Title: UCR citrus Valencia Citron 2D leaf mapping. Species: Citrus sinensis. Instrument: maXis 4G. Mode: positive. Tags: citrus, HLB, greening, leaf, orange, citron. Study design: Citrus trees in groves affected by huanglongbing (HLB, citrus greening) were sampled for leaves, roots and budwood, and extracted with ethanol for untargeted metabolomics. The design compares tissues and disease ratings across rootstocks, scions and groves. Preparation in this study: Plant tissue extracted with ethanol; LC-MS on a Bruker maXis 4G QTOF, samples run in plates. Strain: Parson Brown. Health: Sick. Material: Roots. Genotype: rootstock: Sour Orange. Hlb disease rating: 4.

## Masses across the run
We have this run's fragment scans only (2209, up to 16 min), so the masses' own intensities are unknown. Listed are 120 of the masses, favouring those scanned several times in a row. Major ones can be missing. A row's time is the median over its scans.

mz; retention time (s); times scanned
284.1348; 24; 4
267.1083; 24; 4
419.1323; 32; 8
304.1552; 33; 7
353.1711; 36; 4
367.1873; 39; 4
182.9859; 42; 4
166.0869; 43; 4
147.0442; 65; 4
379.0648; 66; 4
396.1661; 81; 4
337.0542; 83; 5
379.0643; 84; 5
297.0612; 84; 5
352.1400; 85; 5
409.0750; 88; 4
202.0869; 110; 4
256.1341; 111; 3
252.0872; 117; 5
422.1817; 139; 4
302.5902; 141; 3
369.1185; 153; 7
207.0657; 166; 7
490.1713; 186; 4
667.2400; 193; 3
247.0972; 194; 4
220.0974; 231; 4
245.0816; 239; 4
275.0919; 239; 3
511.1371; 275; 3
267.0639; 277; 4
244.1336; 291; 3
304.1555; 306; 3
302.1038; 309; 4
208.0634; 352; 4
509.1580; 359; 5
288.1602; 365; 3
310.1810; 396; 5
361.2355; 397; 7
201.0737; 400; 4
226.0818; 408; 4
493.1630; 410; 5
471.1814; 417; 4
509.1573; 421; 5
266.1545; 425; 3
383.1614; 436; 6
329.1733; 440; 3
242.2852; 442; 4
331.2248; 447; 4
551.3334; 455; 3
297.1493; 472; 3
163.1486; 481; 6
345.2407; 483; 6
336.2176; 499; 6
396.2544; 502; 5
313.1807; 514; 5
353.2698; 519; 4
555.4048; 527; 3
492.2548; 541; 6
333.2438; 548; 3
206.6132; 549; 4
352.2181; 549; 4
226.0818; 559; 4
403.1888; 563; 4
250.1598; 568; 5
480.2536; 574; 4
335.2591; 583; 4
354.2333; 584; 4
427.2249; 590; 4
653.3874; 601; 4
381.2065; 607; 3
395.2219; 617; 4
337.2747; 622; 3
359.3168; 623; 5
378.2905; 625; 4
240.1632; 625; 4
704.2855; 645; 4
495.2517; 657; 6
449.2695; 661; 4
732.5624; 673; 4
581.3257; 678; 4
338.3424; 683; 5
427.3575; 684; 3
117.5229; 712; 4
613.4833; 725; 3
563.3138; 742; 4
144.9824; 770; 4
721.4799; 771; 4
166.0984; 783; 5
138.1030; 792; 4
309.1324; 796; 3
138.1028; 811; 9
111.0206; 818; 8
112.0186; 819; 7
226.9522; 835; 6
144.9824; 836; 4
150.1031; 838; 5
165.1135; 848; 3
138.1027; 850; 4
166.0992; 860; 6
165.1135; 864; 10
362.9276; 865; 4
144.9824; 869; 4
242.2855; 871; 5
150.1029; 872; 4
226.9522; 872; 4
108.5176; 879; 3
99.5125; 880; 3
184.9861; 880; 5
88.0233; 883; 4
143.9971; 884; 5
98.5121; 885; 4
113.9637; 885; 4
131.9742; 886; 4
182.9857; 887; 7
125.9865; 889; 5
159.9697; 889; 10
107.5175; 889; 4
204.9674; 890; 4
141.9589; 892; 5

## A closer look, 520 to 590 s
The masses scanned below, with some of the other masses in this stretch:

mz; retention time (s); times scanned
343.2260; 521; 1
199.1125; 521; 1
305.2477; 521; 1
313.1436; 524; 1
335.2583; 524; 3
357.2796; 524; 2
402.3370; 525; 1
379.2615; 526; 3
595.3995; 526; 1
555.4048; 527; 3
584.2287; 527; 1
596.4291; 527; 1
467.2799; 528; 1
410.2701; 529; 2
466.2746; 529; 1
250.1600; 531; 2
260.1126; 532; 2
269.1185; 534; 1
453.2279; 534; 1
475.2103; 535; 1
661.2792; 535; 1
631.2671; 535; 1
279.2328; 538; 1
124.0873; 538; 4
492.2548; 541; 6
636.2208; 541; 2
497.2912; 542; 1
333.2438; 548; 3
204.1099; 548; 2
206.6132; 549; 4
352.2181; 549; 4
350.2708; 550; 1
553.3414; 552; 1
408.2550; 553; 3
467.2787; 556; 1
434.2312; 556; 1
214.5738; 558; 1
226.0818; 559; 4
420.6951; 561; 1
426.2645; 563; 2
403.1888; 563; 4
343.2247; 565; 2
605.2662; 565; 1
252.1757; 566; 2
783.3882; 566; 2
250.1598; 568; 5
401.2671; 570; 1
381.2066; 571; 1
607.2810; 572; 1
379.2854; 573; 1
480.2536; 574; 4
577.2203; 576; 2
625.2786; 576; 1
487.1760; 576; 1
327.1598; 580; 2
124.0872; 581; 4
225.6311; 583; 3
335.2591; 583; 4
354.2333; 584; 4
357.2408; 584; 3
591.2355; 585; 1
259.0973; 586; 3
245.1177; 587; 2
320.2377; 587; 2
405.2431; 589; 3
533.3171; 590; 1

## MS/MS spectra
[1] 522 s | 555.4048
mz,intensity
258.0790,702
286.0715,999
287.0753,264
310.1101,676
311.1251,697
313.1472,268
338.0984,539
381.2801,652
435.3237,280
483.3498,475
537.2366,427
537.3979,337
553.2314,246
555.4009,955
Unassigned.

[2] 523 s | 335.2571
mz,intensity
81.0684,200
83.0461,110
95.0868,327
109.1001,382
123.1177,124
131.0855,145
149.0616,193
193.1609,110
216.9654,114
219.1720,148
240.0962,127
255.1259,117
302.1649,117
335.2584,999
Small ions: 131.0855 C10H11+.

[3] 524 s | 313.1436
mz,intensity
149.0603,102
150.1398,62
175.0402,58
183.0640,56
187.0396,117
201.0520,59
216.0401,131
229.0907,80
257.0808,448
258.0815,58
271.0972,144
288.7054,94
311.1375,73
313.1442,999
Composition C19H21O4+; not identified further.
Assigned peaks: 271.0972 C16H15O4+ | 257.0808 C15H13O4+ | 187.0396 C11H7O3+ | 175.0402 C10H7O3+ | 149.0603 C9H9O2+

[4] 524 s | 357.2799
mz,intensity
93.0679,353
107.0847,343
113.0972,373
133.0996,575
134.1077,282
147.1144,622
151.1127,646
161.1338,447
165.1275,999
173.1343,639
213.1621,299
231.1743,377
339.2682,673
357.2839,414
Ion formula probably C24H37O2+. This scan alone may not settle the call.

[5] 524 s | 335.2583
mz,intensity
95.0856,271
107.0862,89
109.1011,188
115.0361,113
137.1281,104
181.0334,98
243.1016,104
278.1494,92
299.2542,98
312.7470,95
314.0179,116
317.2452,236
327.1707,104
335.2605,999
Ion formula probably C21H35O3+.

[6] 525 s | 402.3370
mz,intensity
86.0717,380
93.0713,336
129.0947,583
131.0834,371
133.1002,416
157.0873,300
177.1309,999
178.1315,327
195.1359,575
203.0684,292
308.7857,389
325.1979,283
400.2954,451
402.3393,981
Small ions: 86.0717 C3H8N3+.

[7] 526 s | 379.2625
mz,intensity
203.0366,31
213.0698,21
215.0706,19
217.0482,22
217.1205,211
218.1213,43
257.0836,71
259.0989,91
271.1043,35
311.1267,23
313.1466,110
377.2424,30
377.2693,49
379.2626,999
Composition C24H36NaO2+; not identified further. This ion alone may not settle the call.

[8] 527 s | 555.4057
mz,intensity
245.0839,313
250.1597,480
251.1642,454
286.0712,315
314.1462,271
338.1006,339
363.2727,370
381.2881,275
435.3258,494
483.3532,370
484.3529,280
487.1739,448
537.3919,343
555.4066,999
Composition C35H55O5+; not identified further.

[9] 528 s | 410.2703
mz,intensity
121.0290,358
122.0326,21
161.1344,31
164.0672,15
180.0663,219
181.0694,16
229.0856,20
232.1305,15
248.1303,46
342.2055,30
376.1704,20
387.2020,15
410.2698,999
Ranked ion formulas (unconfirmed): C26H36NO3+, score 0.76. If right, neutral C26H35NO3, [M+H]+. If C26H36NO3+: assigned product ions: 229.0856 C14H13O3+, 180.0663 C9H10NO3+, 121.0290 C7H5O2+.

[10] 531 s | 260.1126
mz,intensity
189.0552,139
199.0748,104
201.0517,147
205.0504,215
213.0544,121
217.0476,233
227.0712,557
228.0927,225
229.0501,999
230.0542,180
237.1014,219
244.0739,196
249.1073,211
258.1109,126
Likely calcium adduct ion: CaC11H24O2S+.

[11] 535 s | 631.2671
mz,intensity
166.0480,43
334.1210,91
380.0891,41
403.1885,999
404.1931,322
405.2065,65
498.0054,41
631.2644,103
Ranked ion formulas (unconfirmed): C35H39N2O9+, score 0.19; C27H43N4O11S+, score 0.08.

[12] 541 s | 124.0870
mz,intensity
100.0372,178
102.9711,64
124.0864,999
Ion formula probably C6H10N3+. This scan alone may not settle the call.

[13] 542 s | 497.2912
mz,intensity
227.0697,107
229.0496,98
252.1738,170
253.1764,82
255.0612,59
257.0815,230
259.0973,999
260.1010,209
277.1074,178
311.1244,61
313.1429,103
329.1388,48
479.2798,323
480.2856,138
Composition C30H41O6+; not identified further.
Assigned peaks: 479.2798 C30H39O5+ | 329.1388 C19H21O5+ | 313.1429 C19H21O4+ | 277.1074 C15H17O5+ | 259.0973 C15H15O4+ | 257.0815 C15H13O4+ | 229.0496 C13H9O4+ | 227.0697 C14H11O3+

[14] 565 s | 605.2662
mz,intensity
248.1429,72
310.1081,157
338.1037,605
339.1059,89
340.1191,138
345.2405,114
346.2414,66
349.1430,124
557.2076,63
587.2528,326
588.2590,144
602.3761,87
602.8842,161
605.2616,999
Best formula C30H33FN8O5 as [M+H]+; not identified further.
Assigned peaks: 605.2616 C30H34FN8O5+ (precursor) | 587.2528 C30H32FN8O4+ | 557.2076 C28H26FN8O4+ | 248.1429 C18H18N+

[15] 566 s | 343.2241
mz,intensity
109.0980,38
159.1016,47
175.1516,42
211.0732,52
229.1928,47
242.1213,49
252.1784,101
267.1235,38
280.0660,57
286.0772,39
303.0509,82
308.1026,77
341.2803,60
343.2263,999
Small ions: 159.1016 C8H15O3+.

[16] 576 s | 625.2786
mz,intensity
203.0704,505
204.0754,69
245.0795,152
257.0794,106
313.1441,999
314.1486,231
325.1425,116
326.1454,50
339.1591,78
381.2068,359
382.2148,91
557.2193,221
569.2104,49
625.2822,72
Composition C38H41O8+; not identified further.
Assigned peaks: 625.2822 C38H41O8+ (precursor) | 557.2193 C33H33O8+ | 381.2068 C24H29O4+ | 339.1591 C21H23O4+ | 313.1441 C19H21O4+ | 203.0704 C12H11O3+

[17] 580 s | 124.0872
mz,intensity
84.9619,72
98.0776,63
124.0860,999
Composition C6H10N3+; not identified further. This scan alone may not settle the call.

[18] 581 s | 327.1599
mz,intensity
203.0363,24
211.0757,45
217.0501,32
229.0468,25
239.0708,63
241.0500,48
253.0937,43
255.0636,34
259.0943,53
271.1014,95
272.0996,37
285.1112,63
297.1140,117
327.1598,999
Composition C20H23O4+; not identified further. This scan alone may not settle the call.

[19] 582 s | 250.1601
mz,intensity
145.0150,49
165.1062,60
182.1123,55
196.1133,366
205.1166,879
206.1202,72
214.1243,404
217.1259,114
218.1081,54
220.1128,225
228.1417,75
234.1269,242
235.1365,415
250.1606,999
Ion formula probably C18H20N+. This scan alone may not settle the call.

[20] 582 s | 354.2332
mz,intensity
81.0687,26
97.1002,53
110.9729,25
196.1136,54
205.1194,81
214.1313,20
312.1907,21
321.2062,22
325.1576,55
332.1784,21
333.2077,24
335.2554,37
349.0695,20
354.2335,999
Unknown.

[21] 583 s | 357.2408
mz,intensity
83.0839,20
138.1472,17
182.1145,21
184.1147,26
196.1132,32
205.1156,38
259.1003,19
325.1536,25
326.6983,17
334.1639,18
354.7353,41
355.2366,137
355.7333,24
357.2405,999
Composition C21H34NaO3+; not identified further. This ion alone may not settle the call.

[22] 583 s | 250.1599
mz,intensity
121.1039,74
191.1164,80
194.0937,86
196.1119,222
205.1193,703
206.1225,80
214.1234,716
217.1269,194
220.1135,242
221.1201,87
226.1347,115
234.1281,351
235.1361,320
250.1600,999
Ion formula probably C18H20N+. This scan alone may not settle the call.

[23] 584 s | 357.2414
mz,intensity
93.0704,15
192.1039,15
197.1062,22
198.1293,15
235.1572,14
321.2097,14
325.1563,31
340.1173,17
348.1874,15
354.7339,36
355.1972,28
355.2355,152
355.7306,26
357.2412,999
Composition C21H34NaO3+; not identified further. This ion alone may not settle the call.

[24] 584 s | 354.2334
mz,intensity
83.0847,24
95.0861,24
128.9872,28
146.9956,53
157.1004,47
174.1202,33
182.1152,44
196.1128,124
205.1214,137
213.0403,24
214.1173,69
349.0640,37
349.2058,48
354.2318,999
Small ions: 95.0861 C7H11+.

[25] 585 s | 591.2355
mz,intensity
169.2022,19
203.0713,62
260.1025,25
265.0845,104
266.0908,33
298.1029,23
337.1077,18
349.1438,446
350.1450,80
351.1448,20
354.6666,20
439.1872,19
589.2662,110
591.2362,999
Ion formula probably C35H36NaO7+.
Assigned peaks: 591.2362 C35H36NaO7+ (precursor) | 439.1872 C27H28NaO4+ | 351.1448 C18H23O7+ | 349.1438 C22H21O4+ | 337.1077 C20H17O5+ | 265.0845 C15H14NaO3+ | 203.0713 C12H11O3+

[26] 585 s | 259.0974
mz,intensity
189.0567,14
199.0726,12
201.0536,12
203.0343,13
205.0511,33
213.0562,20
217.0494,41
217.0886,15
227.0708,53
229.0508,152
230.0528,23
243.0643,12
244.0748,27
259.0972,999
Composition C15H15O4+; not identified further. This scan alone may not settle the call.
Assigned peaks: 259.0972 C15H15O4+ (precursor) | 229.0508 C13H9O4+ | 227.0708 C14H11O3+ | 217.0494 C12H9O4+ | 203.0343 C11H7O4+

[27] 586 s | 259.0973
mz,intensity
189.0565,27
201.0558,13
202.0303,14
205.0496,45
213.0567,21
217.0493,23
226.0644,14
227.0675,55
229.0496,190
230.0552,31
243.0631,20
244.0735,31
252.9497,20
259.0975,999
Composition C15H15O4+; not identified further. This scan alone may not settle the call.
Assigned peaks: 259.0975 C15H15O4+ (precursor) | 244.0735 C14H12O4+• | 229.0496 C13H9O4+ | 217.0493 C12H9O4+ | 205.0496 C11H9O4+ | 201.0558 C12H9O3+
Chance of each structure for C15H14O4 [M+H]+: Xanthoxyletin, COc1c2c(cc3oc(=O)ccc13)OC(C)(C)C=C2: 0.10 | 5-Methoxyseselin, COc1cc2c(c3oc(=O)ccc13)C=CC(C)(C)O2: 0.09 | 4-methoxy-8,8-dimethylpyrano[2,3-f]chromen-2-one, COc1cc(=O)oc2c3c(ccc12)OC(C)(C)C=C3: 0.05 | Alloxanthoxyletin, COc1cc2oc(=O)ccc2c2c1C=CC(C)(C)O2: 0.04 | Luvangetin, COc1c2c(cc3ccc(=O)oc13)C=CC(C)(C)O2: 0.04 | not listed: 0.68

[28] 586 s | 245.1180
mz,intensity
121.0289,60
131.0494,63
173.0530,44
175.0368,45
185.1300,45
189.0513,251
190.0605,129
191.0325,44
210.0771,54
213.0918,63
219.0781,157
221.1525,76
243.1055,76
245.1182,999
Ion formula probably C15H17O3+.

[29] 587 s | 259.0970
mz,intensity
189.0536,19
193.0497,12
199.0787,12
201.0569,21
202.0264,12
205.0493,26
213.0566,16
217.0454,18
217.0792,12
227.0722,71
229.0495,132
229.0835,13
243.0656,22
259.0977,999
C15H15O4+; most likely C15H14O4 as [M+H]+. No structure assigned. This scan alone may not settle the call.
Assigned peaks: 259.0977 C15H15O4+ (precursor) | 243.0656 C14H11O4+ | 229.0495 C13H9O4+ | 205.0493 C11H9O4+ | 193.0497 C10H9O4+

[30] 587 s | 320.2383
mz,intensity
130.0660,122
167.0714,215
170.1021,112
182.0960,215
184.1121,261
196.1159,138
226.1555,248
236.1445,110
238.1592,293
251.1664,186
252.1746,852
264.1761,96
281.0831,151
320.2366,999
Ion formula probably C23H30N+.
Assigned peaks: 320.2366 C23H30N+ (precursor) | 264.1761 C19H22N+ | 252.1746 C18H22N+ | 251.1664 C18H21N+• | 238.1592 C17H20N+ | 236.1445 C17H18N+ | 184.1121 C13H14N+ | 182.0960 C13H12N+ | 130.0660 C9H8N+
Chance of each structure for C23H29N [M+H]+: C=C=C(CC)C(C)(CC=C)C(C)C1=C=Cc2cnc(C)cc2C1C: 0.16 | not listed: 0.84

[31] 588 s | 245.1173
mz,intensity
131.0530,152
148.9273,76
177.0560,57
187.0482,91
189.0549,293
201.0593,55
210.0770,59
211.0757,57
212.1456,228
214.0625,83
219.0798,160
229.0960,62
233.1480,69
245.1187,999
Tentatively Osthole, COc1ccc2ccc(=O)oc2c1CC=C(C)C (C15H16O3, [M+H]+).

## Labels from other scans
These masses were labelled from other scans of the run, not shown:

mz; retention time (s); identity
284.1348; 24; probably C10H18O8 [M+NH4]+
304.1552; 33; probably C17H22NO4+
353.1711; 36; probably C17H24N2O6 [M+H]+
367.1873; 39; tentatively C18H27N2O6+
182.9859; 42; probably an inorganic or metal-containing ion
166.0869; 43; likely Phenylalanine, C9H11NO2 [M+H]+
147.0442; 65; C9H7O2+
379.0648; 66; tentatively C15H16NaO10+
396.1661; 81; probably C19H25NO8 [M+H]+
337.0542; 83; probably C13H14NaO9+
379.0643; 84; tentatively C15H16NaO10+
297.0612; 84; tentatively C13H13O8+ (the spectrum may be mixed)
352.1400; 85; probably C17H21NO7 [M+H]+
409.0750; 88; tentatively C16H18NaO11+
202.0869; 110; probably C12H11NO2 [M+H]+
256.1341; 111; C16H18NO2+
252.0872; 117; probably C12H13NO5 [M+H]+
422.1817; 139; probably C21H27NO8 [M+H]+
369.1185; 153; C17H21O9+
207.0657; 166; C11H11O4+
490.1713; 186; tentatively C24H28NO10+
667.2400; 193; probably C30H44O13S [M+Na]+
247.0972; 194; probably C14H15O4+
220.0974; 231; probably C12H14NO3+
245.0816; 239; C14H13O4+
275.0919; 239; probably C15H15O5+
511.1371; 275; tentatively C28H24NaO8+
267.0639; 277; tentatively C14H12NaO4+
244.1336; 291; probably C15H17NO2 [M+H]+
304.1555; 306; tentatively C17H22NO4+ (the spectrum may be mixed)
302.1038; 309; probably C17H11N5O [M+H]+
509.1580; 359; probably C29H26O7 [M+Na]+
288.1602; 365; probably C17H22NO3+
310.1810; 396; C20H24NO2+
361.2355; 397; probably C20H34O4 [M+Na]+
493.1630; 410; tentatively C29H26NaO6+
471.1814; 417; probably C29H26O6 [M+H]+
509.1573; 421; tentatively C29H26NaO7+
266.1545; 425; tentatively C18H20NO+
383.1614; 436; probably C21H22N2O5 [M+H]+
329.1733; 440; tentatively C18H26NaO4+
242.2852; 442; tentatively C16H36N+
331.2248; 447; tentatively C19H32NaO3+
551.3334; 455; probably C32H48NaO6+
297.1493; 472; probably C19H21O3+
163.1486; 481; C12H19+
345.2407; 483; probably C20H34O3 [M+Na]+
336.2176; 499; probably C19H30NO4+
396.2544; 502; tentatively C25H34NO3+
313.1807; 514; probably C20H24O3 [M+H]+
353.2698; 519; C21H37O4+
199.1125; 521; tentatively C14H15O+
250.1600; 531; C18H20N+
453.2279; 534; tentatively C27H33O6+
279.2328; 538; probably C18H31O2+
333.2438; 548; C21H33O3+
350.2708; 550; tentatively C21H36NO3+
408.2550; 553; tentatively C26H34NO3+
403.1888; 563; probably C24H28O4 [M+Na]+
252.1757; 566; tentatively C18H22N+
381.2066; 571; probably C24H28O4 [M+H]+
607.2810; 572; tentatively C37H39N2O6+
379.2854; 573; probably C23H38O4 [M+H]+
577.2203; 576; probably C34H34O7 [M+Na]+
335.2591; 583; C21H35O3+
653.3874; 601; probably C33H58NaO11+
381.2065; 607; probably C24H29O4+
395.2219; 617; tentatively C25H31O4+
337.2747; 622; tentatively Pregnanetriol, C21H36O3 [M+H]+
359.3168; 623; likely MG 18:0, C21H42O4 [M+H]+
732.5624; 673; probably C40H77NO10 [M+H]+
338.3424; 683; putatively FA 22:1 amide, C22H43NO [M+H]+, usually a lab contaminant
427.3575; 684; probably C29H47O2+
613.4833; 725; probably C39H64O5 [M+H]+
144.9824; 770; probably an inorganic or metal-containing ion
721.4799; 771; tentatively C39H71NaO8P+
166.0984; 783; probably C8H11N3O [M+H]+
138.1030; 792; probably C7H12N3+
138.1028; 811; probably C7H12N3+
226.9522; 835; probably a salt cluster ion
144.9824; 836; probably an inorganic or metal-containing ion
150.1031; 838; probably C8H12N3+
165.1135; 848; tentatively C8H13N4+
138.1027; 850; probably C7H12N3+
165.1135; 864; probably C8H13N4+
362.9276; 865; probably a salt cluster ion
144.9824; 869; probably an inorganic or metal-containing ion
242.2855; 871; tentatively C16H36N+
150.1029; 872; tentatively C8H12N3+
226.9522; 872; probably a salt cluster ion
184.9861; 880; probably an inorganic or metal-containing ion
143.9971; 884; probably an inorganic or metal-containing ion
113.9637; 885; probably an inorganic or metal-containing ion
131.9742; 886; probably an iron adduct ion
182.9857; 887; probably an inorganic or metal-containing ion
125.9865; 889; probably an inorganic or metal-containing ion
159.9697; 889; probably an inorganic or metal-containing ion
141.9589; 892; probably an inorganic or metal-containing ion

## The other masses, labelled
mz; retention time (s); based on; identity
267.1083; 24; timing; probably [M+H]+ of the molecule that gives 284.1348 (C10H18O8)
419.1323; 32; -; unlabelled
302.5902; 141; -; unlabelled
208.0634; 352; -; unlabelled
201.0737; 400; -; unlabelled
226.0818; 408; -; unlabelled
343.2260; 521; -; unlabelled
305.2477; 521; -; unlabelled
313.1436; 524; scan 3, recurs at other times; C19H21O4+ (perhaps background, or a peak's tail)
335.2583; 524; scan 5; tentatively C21H35O3+
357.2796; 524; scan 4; tentatively C24H37O2+
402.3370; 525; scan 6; unlabelled
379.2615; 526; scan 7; probably C24H36NaO2+
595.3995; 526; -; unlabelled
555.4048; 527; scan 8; probably C35H55O5+
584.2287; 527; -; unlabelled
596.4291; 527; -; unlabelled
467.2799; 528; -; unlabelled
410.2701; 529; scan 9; unlabelled
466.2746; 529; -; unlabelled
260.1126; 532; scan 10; probably a calcium adduct ion
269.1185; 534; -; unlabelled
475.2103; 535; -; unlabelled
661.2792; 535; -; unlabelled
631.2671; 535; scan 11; unlabelled
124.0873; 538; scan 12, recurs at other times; tentatively C6H10N3+ (perhaps background, or a peak's tail)
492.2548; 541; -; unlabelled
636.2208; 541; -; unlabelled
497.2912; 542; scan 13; C30H41O6+
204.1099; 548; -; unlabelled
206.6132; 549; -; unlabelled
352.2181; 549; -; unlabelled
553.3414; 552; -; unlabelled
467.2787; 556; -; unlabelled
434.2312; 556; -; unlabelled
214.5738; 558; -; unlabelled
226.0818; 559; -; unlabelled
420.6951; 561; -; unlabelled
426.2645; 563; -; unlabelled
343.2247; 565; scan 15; unlabelled
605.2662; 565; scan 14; probably C30H33FN8O5 [M+H]+
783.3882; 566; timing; probably [2M+Na]+ of the molecule that gives 403.1888 (C24H28O4)
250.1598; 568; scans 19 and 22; tentatively C18H20N+
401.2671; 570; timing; probably [M+Na]+ of the molecule that gives 379.2854 (C23H38O4)
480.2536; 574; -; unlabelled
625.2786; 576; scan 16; C38H41O8+
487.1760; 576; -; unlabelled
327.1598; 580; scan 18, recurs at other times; probably C20H23O4+ (perhaps background, or a peak's tail)
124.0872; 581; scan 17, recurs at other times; probably C6H10N3+ (perhaps background, or a peak's tail)
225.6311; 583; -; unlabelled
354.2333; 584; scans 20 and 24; unlabelled
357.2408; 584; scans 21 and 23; probably C21H34NaO3+
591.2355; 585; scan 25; tentatively C35H36NaO7+
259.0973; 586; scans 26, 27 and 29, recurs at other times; probably C15H14O4 [M+H]+ (perhaps background, or a peak's tail)
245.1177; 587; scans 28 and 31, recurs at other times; tentatively Osthole, C15H16O3 [M+H]+ (perhaps background, or a peak's tail)
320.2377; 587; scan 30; tentatively C23H30N+
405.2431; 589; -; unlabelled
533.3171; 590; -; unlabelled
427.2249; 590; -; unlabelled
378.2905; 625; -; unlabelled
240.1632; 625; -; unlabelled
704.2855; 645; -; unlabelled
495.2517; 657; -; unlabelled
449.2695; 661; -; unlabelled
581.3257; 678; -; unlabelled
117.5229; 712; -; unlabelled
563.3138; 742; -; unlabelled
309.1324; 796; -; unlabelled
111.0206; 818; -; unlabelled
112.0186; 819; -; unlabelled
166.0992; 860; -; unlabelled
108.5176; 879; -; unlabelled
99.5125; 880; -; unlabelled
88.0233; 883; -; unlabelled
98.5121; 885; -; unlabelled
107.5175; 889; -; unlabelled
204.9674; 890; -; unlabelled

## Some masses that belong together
- At 24 s, 2 masses probably come from one molecule, C10H18O8: 284.1348 [M+NH4]+ and 267.1083 [M+H]+.
- At 563 s, 2 masses probably come from one molecule, C24H28O4: 403.1888 [M+Na]+ and 783.3882 [2M+Na]+.
- At 573 s, 2 masses probably come from one molecule, C23H38O4: 379.2854 [M+H]+ and 401.2671 [M+Na]+.